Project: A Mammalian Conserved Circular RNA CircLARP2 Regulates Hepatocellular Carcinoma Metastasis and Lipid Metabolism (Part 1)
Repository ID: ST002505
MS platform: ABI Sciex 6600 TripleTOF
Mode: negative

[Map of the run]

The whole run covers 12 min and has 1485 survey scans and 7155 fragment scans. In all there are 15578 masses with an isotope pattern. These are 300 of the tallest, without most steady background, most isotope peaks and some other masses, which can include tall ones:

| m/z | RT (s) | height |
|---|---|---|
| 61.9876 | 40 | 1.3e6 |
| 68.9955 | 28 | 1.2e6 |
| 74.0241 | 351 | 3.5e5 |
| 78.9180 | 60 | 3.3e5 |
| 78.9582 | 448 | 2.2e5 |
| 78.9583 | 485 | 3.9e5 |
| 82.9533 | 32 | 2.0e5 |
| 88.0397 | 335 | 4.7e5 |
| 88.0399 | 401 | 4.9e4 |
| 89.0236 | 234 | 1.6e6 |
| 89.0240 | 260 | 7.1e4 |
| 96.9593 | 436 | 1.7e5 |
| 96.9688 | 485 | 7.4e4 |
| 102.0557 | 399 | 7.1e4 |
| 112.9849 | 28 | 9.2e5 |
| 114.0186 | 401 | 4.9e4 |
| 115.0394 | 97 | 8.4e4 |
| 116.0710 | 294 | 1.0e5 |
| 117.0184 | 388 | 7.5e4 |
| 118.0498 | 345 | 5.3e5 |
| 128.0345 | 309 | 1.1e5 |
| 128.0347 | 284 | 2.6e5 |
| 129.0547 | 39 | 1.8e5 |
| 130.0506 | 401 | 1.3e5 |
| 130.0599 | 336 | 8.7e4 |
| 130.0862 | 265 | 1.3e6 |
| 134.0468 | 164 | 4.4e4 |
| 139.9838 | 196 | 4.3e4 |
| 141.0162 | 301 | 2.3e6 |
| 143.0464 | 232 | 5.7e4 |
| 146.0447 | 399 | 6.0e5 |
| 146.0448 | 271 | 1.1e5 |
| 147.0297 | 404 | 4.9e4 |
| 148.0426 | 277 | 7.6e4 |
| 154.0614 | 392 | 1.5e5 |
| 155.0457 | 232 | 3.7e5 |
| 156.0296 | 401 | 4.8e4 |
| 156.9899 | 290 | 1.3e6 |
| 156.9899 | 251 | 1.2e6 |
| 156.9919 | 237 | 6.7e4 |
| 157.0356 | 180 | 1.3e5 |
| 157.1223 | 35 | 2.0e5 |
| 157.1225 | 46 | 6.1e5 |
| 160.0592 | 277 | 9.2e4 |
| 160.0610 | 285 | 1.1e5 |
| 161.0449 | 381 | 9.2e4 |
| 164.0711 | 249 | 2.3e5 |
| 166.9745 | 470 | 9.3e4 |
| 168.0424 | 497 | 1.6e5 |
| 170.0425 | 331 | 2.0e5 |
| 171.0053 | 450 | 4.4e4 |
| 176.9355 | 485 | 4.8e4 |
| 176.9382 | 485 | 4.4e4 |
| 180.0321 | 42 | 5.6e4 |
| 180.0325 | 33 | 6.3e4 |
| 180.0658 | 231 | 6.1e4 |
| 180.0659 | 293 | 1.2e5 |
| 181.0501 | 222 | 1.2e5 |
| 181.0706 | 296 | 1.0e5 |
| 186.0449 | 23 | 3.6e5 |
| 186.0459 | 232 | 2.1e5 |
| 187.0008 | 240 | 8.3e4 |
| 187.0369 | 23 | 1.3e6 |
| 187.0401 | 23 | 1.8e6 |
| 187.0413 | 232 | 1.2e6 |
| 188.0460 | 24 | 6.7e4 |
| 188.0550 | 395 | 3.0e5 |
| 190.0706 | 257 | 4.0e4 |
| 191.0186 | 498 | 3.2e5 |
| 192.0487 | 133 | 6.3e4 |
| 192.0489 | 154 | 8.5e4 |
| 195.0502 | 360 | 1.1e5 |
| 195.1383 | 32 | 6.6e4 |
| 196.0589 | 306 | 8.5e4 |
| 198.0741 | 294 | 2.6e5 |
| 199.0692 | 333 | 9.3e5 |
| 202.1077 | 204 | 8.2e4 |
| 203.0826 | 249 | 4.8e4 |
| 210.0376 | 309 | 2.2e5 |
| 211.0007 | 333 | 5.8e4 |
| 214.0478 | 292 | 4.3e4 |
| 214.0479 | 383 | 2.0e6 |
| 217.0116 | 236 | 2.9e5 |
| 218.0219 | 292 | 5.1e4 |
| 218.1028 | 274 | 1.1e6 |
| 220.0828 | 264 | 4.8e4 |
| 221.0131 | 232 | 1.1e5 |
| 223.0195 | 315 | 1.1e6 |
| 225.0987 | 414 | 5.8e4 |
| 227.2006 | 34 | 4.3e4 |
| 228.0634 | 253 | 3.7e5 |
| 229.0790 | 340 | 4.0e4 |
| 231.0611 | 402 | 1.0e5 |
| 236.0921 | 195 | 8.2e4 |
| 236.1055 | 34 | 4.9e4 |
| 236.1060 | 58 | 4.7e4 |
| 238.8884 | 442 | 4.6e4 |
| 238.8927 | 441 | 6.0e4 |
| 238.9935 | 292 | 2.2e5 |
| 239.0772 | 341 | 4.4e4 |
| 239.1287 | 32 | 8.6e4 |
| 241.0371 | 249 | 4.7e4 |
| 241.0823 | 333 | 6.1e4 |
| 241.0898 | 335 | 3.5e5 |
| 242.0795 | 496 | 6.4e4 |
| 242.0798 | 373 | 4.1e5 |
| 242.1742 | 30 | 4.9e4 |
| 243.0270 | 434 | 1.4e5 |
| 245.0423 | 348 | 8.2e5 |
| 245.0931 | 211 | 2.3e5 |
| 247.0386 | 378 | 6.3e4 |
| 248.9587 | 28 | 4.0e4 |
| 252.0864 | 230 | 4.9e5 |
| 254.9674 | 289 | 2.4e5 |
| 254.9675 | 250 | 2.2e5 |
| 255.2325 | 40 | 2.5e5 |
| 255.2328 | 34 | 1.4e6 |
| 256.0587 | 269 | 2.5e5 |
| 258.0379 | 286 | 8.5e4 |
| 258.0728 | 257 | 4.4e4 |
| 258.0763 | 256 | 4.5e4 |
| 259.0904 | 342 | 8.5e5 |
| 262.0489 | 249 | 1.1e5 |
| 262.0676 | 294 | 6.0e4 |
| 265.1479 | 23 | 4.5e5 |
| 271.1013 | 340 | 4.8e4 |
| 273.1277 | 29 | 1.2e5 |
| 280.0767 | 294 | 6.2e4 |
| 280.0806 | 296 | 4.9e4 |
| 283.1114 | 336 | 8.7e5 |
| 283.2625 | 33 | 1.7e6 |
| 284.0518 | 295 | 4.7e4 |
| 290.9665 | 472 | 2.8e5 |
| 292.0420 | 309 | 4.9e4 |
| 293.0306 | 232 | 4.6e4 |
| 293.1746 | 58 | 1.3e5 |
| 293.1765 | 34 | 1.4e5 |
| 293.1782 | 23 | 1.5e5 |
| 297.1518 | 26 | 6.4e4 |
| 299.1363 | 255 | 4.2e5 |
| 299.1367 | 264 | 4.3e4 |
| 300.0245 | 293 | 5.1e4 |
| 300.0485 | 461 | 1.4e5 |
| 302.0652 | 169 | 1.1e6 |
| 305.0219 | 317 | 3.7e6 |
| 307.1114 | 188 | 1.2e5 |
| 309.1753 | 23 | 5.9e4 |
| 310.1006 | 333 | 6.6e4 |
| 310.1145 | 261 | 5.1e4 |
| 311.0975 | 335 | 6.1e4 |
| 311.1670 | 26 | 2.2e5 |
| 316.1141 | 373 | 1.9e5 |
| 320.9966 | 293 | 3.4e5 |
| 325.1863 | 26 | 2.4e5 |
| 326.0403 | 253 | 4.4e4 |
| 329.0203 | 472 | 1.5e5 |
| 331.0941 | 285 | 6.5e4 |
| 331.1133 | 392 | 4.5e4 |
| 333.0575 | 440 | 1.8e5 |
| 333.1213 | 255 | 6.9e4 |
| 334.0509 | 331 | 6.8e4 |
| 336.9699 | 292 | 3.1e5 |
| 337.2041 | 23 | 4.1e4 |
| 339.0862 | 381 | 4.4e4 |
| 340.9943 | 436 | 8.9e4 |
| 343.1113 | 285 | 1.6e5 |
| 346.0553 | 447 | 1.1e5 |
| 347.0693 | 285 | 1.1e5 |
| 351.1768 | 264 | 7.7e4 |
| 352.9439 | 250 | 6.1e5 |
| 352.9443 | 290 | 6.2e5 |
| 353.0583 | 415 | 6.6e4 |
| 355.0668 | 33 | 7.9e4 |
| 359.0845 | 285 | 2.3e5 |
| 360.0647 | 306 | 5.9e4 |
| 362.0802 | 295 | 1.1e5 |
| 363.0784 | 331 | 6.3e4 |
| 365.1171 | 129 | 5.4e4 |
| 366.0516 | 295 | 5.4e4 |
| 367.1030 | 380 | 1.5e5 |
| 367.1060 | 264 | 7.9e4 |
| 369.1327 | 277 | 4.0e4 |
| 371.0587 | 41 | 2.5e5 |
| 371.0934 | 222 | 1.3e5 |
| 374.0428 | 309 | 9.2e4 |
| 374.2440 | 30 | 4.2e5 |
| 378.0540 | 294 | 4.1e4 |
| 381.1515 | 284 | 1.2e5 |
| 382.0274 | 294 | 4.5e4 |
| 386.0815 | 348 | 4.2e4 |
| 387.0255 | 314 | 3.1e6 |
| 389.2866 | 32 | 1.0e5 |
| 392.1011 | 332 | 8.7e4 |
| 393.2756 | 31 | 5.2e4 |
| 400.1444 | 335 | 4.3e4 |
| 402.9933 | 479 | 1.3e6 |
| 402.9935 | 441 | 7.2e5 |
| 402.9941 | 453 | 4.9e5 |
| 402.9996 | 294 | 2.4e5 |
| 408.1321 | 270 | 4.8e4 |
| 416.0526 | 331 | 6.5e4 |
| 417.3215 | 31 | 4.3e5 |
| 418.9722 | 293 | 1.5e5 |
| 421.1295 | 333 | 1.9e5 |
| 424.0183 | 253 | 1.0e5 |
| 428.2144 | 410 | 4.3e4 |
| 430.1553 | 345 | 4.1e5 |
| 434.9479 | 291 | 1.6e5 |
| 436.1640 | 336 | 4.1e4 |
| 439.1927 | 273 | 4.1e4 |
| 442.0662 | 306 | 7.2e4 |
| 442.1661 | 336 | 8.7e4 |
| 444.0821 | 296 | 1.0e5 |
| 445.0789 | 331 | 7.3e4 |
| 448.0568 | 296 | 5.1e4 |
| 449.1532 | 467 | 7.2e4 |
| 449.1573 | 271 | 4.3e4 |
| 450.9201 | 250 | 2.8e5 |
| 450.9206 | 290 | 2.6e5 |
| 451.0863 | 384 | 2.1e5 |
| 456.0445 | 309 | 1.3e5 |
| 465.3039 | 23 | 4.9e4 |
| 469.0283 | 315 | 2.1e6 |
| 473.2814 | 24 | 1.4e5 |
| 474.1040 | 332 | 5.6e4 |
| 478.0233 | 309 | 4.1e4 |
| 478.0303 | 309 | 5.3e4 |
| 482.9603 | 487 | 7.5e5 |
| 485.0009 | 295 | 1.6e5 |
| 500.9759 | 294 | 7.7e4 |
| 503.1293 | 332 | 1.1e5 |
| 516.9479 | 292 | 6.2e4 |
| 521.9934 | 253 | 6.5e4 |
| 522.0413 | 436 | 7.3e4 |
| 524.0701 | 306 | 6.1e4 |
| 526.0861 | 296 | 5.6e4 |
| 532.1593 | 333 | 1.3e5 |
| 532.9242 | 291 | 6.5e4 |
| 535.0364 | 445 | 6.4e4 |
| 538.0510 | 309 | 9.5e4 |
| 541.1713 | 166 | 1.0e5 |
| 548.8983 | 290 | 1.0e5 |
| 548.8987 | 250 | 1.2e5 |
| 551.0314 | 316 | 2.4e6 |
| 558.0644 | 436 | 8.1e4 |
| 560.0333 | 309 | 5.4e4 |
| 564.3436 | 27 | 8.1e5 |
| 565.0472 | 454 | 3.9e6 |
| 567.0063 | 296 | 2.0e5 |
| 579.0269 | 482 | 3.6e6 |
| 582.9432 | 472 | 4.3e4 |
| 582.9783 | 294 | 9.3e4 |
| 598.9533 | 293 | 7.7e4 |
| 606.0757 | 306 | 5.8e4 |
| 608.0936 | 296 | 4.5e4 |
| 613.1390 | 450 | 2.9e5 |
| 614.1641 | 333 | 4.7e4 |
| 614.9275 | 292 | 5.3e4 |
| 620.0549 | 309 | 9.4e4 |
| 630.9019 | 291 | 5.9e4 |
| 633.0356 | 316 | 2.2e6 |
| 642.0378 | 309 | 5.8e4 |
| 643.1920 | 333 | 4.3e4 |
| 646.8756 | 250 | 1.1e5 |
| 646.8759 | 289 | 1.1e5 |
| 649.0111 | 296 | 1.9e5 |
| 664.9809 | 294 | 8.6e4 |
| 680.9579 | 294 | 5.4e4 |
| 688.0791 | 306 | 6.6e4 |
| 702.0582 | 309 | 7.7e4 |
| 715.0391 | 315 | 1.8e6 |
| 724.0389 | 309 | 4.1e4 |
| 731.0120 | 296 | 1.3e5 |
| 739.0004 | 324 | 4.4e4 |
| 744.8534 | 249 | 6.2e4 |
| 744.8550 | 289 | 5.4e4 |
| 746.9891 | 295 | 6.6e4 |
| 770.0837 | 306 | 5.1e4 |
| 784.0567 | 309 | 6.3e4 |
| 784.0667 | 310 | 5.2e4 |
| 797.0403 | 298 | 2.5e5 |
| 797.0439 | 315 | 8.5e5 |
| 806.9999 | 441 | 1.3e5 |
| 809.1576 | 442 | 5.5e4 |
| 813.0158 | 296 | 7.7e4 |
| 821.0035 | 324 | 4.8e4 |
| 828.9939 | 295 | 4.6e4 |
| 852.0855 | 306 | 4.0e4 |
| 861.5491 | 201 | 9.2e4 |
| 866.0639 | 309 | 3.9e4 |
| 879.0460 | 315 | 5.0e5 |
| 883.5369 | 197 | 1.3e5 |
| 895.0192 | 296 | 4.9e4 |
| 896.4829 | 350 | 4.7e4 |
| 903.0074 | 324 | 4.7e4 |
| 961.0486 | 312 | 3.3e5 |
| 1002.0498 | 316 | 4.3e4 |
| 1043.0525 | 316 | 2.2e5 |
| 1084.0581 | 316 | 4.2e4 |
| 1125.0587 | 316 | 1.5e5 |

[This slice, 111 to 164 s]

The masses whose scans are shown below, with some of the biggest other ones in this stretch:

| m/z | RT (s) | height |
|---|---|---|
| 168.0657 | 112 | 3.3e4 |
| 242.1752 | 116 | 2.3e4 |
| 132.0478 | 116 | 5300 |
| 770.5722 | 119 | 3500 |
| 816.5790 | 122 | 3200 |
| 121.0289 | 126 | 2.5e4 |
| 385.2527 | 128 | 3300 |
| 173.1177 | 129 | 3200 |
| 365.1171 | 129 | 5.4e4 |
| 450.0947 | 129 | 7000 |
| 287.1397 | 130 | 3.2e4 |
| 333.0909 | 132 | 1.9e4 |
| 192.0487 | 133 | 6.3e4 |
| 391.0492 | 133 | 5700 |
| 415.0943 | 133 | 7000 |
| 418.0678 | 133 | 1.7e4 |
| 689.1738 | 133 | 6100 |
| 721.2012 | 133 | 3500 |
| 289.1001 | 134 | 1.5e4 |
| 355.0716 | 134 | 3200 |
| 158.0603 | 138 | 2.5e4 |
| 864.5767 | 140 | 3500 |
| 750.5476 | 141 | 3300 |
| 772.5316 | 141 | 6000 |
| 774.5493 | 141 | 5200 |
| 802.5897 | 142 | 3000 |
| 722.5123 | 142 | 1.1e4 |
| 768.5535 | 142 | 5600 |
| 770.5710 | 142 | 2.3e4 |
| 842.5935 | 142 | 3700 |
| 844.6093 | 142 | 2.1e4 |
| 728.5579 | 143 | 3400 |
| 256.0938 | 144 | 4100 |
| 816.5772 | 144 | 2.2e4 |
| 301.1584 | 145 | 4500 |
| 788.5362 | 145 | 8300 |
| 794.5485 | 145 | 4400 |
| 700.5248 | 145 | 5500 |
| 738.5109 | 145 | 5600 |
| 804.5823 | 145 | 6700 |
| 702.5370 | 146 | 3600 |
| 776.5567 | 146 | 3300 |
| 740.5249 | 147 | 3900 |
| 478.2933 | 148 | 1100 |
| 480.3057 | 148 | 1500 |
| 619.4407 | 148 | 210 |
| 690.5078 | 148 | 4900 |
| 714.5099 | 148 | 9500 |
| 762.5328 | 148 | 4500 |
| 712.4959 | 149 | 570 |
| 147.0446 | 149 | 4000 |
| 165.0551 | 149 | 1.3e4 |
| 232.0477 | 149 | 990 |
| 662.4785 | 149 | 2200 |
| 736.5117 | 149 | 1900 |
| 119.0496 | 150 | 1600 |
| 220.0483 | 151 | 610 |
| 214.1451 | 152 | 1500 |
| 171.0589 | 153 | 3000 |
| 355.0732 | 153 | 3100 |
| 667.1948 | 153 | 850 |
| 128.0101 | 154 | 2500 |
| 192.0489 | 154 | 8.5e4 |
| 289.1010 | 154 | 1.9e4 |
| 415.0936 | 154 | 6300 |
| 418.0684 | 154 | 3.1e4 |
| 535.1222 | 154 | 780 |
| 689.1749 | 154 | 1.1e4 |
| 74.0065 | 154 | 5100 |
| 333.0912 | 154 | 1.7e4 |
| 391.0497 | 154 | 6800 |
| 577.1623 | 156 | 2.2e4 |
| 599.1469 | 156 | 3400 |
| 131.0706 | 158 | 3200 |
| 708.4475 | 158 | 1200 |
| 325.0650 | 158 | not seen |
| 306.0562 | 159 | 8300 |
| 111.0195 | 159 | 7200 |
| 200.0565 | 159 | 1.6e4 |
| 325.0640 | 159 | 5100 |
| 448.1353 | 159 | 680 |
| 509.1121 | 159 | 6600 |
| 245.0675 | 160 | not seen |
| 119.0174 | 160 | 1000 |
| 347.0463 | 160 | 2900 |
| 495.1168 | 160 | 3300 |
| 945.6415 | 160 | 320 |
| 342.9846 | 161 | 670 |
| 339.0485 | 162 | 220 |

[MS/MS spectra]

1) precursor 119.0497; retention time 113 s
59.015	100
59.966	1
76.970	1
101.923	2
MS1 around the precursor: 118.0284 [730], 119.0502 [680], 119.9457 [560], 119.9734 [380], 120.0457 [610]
Tentative composition C8H7O-. This scan alone may not settle the call. Some main peaks are unassigned, so the spectrum may be mixed.

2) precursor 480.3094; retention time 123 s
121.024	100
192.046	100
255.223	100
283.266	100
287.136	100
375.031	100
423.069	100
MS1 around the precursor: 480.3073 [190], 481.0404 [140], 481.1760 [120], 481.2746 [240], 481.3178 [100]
Tentative composition C23H47NO7P-. The spectrum may be mixed.

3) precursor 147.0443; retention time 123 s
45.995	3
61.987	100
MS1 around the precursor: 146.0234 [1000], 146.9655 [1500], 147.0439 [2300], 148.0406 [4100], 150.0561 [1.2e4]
Tentative composition C9H7O2-. Some main peaks are unassigned, so the spectrum may be mixed.

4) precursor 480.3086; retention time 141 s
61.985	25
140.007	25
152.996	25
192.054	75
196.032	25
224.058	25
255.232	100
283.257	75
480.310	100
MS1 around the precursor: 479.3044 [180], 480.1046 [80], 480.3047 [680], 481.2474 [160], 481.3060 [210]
Likely the lipid LPE 18:0 (C23H48NO7P, [M-H]-).
Peak formulas, by exact mass: 152.996 C3H6O5P-; 255.232 C16H31O2-; 480.310 precursor

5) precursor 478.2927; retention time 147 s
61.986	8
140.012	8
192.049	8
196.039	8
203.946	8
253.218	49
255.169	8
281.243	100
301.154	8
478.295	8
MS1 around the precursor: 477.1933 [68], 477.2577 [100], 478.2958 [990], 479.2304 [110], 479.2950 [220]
Ion formula C23H45NO7P-; adduct and structure open. This scan alone may not settle the call.

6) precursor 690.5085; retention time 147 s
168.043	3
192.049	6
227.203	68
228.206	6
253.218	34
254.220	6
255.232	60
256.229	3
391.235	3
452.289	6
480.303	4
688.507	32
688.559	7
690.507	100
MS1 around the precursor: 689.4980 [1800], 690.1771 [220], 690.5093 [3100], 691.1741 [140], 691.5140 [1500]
Likely formula C37H74NO8P ([M-H]-, ion C37H73NO8P-). Class: Glycerophospholipids.
Peak formulas, by exact mass: 168.043 C4H11NO4P-; 227.203 C14H27O2-; 253.218 C16H29O2-; 255.232 C16H31O2-; 256.229 C15H30NO2-; 690.507 precursor
Chance of each structure for C37H74NO8P [M-H]-: CCCCCCCCCCCCCCCC(=O)OCC(COP(=O)(O)OCCN(C)C)OC(=O)CCCCCCCCCCCCC: 0.17; CCCCCCCCCCCCCCCC(=O)OC(COC(=O)CCCCCCCCCCCCC)COP(=O)(O)OCCCCN: 0.04; CCCCCCCCCCCCCCC(=O)OCC(COP(=O)(O)OCCCCN)OC(=O)CCCCCCCCCCCCCC: 0.03; CCCCCCCCCCCCCC(=O)OCC(COP(=O)(OCC)OCCN(C)C)OC(=O)CCCCCCCCCCCCC: 0.03; something else: 0.73

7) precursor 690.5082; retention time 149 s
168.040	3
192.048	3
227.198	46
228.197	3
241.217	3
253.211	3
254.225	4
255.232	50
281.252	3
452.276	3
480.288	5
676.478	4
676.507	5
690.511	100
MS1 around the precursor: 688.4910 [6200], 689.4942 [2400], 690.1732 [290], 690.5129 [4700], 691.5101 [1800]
Likely formula C37H74NO8P ([M-H]-, ion C37H73NO8P-). Class: Glycerophospholipids.
Peak formulas, by exact mass: 228.197 C13H26NO2-; 241.217 C15H29O2-; 255.232 C16H31O2-; 452.276 C21H43NO7P-; 690.511 precursor

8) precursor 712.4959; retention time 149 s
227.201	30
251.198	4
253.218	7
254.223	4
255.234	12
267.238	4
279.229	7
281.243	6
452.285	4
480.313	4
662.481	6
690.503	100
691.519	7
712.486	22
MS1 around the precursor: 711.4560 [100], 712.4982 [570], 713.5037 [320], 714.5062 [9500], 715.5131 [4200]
Ion formula C39H71NO8P-; adduct and structure open. This scan alone may not settle the call. Some main peaks are unassigned, so the spectrum may be mixed.

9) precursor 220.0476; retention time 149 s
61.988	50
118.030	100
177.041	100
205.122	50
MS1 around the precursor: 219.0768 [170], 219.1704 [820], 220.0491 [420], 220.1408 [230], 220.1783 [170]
Tentative composition C8H6N5O3-. The spectrum may be mixed.
Peak formulas, by exact mass: 177.041 C7H5N4O2-

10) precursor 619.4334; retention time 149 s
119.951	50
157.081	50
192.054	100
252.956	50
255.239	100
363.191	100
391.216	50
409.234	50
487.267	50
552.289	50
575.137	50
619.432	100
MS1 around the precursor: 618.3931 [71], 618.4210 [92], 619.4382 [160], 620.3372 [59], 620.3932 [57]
Tentatively the lipid PA 30:0 (C33H65O8P, [M-H]-). The spectrum may be mixed.

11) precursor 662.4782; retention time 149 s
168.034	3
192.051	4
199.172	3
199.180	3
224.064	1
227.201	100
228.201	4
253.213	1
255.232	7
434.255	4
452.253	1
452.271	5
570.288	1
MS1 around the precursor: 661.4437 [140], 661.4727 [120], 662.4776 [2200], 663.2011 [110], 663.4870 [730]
Likely formula C35H70NO8P ([M-H]-, ion C35H69NO8P-). Class: Glycerophospholipids.
Peak formulas, by exact mass: 227.201 C14H27O2-; 255.232 C16H31O2-

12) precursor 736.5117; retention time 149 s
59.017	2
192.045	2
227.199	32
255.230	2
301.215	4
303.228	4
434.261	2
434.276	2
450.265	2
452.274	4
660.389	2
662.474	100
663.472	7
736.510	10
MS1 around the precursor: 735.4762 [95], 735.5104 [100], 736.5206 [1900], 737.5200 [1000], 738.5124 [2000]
[M+CH3COO]- of PC 28:0, C36H72NO8P.
Peak formulas, by exact mass: 301.215 C20H29O2-; 662.474 C35H69NO8P-; 736.510 precursor

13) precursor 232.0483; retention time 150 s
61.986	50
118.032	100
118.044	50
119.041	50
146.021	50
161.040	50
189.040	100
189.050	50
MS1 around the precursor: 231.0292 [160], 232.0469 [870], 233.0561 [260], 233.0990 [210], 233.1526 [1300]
Tentative composition C9H6N5O3-. This scan alone may not settle the call. Some main peaks are unassigned, so the spectrum may be mixed.

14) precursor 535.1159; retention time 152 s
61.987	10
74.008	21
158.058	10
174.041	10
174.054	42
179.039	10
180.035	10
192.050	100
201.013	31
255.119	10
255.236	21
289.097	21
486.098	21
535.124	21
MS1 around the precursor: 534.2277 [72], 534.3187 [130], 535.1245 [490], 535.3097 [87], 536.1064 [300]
Candidate ion formulas, none certain: C19H27N4O10S2-, score 0.08.

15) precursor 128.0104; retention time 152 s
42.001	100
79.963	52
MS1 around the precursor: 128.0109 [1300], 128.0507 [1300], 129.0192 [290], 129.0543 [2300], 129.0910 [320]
Ion formula C3H2N3O3-; adduct and structure open. Some main peaks are unassigned, so the spectrum may be mixed. The spectrum may be mixed.

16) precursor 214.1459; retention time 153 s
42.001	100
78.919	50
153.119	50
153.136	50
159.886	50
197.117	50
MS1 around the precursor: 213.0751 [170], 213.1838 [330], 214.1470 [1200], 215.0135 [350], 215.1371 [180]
Tentative composition C11H20NO3-. This scan alone may not settle the call. Some main peaks are unassigned, so the spectrum may be mixed.

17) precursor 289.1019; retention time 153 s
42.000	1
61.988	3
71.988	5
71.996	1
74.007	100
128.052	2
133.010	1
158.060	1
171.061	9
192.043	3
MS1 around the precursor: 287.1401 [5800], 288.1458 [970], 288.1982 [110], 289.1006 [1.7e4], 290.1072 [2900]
Likely formula C15H18N2O2S ([M-H]-, ion C15H17N2O2S-).
Peak formulas, by exact mass: 74.007 C2H4NS-; 171.061 C7H11N2OS-
Chance of each structure for C15H18N2O2S [M-H]-: CC1(C)CN2C(=O)C(NC(=O)Cc3ccccc3)C2S1 (in silico): 0.20; CC1SC2C(NC(=O)Cc3ccccc3)C(=O)N2C1C: 0.03; something else: 0.77

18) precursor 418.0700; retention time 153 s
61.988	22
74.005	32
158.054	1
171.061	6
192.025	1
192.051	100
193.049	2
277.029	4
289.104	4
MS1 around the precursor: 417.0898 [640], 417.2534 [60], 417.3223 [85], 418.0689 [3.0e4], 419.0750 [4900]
Candidate ion formulas, none certain: C16H15F3N3O5S-, score 0.21.

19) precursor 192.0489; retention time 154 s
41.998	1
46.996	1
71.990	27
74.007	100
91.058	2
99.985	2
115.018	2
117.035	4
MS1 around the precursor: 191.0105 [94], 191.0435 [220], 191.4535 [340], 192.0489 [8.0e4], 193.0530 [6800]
Ion formula C10H10NOS-; adduct and structure open. Class: Benzene and substituted derivatives.
Peak formulas, by exact mass: 71.990 C2H2NS-; 74.007 C2H4NS-; 117.035 C8H5O-

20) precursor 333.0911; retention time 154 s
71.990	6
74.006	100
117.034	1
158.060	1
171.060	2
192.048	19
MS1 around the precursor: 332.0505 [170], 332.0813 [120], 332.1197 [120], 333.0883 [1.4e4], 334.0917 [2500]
C16H18N2O4S, seen as [M-H]-. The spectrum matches Penicillin G, CC1(C)SC2C(N=C(O)Cc3ccccc3)C(=O)N2C1C(=O)O (MSI level 2).
Peak formulas, by exact mass: 71.990 C2H2NS-; 74.006 C2H4NS-; 117.034 C8H5O-; 171.060 C7H11N2OS-; 192.048 C10H10NOS-

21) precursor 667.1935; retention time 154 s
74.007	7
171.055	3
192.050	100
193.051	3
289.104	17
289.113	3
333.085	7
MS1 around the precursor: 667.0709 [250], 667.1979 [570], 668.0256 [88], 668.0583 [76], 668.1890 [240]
Ion formula C32H35N4O8S2-; adduct and structure open. Class: Peptidomimetics.
Peak formulas, by exact mass: 74.007 C2H4NS-; 192.050 C6H10NO6-

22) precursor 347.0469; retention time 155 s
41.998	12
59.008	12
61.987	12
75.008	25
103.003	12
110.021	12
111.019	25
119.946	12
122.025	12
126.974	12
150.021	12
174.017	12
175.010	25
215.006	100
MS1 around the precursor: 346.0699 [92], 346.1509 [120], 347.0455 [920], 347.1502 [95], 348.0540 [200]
Candidate ion formulas, none certain: C13H16ClN2O5S-, score 0.11. Neutral losses: C5H8O4 to 215.006. By mass alone: 111.019 C4H3N2O2-, 103.003 C3H3O4-, 75.008 C2H3O3-.

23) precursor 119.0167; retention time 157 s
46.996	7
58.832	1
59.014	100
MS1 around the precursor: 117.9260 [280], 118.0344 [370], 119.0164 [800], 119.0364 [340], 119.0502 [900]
Likely formula C4H8O2S ([M-H]-, ion C4H7O2S-). The spectrum may be mixed.
Peak formulas, by exact mass: 46.996 CH3S-; 59.014 C2H3O2-
Chance of each structure for C4H8O2S [M-H]-: 3-(Methylthio)propionic acid, CSCCC(=O)O: 0.21; 4-sulfanylbutanoic acid, O=C(O)CCCS: 0.05; something else: 0.74

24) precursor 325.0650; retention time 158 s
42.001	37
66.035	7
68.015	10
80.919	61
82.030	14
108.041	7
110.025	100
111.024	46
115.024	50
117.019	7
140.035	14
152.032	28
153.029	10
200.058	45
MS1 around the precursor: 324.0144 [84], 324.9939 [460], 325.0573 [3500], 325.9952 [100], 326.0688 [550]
By mass alone: 140.035 C6H6NO3-, 110.025 C5H4NO2-, 82.030 C4H4NO-, 68.015 C3H2NO-, 66.035 C4H4N-.

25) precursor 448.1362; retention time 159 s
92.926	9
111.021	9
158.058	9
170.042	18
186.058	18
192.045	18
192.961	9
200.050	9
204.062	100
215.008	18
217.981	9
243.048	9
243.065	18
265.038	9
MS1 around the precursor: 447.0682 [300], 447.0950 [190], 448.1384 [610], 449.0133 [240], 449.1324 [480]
Candidate ion formulas, none certain: C20H22N3O9-, score 0.61. If right, neutral C20H23N3O9, [M-H]-. Assuming C20H22N3O9-: assigned product ions: 243.065 C14H11O4-, 243.048 C5H11N2O9-, 204.062 C6H10N3O5-, 111.021 C4H3N2O2-.

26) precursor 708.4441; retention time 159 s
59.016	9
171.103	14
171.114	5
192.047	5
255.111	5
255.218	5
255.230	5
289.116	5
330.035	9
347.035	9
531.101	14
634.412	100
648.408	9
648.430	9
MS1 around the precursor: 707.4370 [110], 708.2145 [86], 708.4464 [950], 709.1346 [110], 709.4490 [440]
Tentative composition C35H67NO11P-. This ion alone may not settle the call.

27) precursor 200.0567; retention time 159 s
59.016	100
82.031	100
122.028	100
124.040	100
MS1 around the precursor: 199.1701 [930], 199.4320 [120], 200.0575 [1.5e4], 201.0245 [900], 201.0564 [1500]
Tentative composition C8H10NO5-.

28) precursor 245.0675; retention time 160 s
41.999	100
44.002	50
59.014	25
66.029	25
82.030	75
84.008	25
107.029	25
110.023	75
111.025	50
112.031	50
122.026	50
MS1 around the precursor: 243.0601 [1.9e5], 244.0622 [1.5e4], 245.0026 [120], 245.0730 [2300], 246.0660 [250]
Candidate ion formulas, none certain: C11H9N4O3-, score 0.71. If right, neutral C11H10N4O3, [M-H]-. Assuming C11H9N4O3-: fragment formulas: 82.030 C4H4NO-, 59.014 C2H3O2-, 41.999 CNO-.

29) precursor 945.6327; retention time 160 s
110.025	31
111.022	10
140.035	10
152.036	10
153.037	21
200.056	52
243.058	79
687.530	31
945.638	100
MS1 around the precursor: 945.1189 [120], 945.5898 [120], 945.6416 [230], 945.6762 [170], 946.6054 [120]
By mass alone: 140.035 C6H6NO3-, 110.025 C5H4NO2-. The spectrum may be mixed.

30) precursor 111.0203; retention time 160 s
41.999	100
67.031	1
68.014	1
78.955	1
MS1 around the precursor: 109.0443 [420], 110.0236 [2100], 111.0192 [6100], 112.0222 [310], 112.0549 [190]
Tentatively Uracil, O=c1cc[nH]c(=O)[nH]1 (C4H4N2O2, [M-H]-).
Peak formulas, by exact mass: 41.999 CNO-
Chance of each structure for C4H4N2O2 [M-H]-: Uracil, O=c1cc[nH]c(=O)[nH]1: 0.52; 5-methylimidazole-2,4-dione, CC1=NC(=O)NC1=O: 0.05; something else: 0.43

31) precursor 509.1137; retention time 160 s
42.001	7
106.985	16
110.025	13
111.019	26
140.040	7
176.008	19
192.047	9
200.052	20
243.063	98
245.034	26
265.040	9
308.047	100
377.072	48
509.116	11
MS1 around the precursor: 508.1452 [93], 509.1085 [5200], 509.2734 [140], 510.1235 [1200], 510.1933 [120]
Neutral losses: C5H8O4 to 377.072. By mass alone: 111.019 C4H3N2O2-, 110.025 C5H4NO2-.

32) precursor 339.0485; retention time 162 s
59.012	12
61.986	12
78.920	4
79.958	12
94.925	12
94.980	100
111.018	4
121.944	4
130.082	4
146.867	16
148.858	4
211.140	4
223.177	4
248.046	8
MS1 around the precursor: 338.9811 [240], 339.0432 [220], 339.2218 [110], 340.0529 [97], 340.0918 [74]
Likely inorganic or metal-containing ion.

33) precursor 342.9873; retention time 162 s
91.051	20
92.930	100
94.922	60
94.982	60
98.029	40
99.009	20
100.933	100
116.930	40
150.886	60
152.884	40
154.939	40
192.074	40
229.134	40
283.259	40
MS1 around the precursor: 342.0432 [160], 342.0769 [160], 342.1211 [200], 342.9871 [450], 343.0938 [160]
Likely inorganic or metal-containing ion.

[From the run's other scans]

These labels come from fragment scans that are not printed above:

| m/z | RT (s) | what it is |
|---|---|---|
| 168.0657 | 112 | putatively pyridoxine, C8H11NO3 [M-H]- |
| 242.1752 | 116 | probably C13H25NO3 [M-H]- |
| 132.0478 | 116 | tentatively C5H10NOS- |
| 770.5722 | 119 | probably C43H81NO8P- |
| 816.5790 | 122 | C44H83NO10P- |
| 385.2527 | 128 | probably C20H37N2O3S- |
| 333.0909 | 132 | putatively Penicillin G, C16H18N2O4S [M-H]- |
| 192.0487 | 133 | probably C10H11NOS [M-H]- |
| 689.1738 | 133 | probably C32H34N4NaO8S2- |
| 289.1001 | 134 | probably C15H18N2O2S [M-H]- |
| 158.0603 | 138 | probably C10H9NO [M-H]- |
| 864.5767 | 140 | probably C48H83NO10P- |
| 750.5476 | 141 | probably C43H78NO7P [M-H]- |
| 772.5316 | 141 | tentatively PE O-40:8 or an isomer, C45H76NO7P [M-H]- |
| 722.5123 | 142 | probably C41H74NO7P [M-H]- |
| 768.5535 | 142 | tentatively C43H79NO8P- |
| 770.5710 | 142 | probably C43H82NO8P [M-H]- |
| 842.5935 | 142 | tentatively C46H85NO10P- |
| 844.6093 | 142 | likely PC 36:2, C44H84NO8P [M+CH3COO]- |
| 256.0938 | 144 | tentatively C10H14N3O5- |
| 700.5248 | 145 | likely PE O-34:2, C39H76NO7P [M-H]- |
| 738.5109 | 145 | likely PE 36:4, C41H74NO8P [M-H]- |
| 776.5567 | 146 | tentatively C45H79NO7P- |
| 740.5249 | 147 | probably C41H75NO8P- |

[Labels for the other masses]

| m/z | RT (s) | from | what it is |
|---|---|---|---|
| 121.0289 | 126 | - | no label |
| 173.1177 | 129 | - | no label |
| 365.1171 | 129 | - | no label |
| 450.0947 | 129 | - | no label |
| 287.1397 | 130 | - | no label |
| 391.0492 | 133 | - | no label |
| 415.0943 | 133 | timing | probably [M-H+CH3COONa]- of the molecule that gives 333.0909 (putatively Penicillin G) |
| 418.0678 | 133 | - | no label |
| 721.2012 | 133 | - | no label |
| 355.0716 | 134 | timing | probably [M+Na-2H]- of the molecule that gives 333.0909 (putatively Penicillin G) |
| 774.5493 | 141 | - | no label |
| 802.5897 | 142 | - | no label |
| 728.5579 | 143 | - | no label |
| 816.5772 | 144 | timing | probably [M+HCOO]- of the molecule that gives 770.5710 (C43H82NO8P) |
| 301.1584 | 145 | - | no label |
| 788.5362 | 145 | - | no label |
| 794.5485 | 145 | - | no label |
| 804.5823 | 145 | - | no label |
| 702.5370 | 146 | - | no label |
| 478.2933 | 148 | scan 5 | probably C23H45NO7P- |
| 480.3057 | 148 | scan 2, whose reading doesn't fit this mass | no label |
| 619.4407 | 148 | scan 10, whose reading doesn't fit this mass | no label |
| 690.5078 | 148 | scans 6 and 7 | probably C37H74NO8P [M-H]- |
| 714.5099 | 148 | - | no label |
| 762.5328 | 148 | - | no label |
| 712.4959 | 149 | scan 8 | probably C39H71NO8P- (the spectrum may be mixed) |
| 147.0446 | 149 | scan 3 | tentatively C9H7O2- (the spectrum may be mixed) |
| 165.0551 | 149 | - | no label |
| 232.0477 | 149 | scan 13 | tentatively C9H6N5O3- (the spectrum may be mixed) |
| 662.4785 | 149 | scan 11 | probably C35H70NO8P [M-H]- |
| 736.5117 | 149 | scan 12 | PC 28:0, C36H72NO8P [M+CH3COO]- |
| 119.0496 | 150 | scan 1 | tentatively C8H7O- (the spectrum may be mixed) |
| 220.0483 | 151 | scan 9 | tentatively C8H6N5O3- (the spectrum may be mixed) |
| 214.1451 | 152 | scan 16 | tentatively C11H20NO3- (the spectrum may be mixed) |
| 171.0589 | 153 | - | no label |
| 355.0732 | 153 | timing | probably [M+Na-2H]- of the molecule that gives 333.0912 (putatively Penicillin G) |
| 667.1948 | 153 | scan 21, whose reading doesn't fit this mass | no label |
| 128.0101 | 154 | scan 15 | probably C3H2N3O3- (the spectrum may be mixed) |
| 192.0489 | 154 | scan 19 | C10H10NOS- |
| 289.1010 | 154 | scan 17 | probably C15H18N2O2S [M-H]- |
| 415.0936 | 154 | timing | probably [M-H+CH3COONa]- of the molecule that gives 333.0912 (putatively Penicillin G) |
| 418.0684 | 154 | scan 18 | no label |
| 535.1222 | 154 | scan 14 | no label |
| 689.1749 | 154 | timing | probably [2M+Na-2H]- of the molecule that gives 333.0912 (putatively Penicillin G) |
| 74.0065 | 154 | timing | probably an in-source fragment of the molecule that gives 333.0912 (putatively Penicillin G) |
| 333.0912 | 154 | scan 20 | putatively Penicillin G, C16H18N2O4S [M-H]- |
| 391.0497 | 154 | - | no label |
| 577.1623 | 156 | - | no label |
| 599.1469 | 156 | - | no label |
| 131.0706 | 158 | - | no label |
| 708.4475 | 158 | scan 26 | tentatively C35H67NO11P- |
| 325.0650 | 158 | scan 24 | no label |
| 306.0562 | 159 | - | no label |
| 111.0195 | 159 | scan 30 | tentatively Uracil, C4H4N2O2 [M-H]- |
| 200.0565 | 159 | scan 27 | tentatively C8H10NO5- |
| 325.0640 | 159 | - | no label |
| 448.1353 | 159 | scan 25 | no label |
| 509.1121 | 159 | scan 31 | no label |
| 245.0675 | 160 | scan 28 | no label |
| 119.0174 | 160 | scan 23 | probably C4H8O2S [M-H]- (the spectrum may be mixed) |
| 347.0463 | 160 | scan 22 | no label |
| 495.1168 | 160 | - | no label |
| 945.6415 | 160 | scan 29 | no label |
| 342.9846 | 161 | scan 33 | probably an inorganic or metal-containing ion |
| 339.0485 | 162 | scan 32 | probably an inorganic or metal-containing ion |

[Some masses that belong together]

- At 132 s, 3 masses probably come from one molecule, putatively Penicillin G (C16H18N2O4S): 333.0909 [M-H]-, 355.0716 [M+Na-2H]- and 415.0943 [M-H+CH3COONa]-.
- At 142 s, 2 masses probably come from one molecule, C43H82NO8P: 770.5710 [M-H]- and 816.5772 [M+HCOO]-.
- At 154 s, 5 masses probably come from one molecule, putatively Penicillin G (C16H18N2O4S): 333.0912 [M-H]-, 355.0732 [M+Na-2H]-, 415.0936 [M-H+CH3COONa]-, 689.1749 [2M+Na-2H]- and 74.0065 fragment.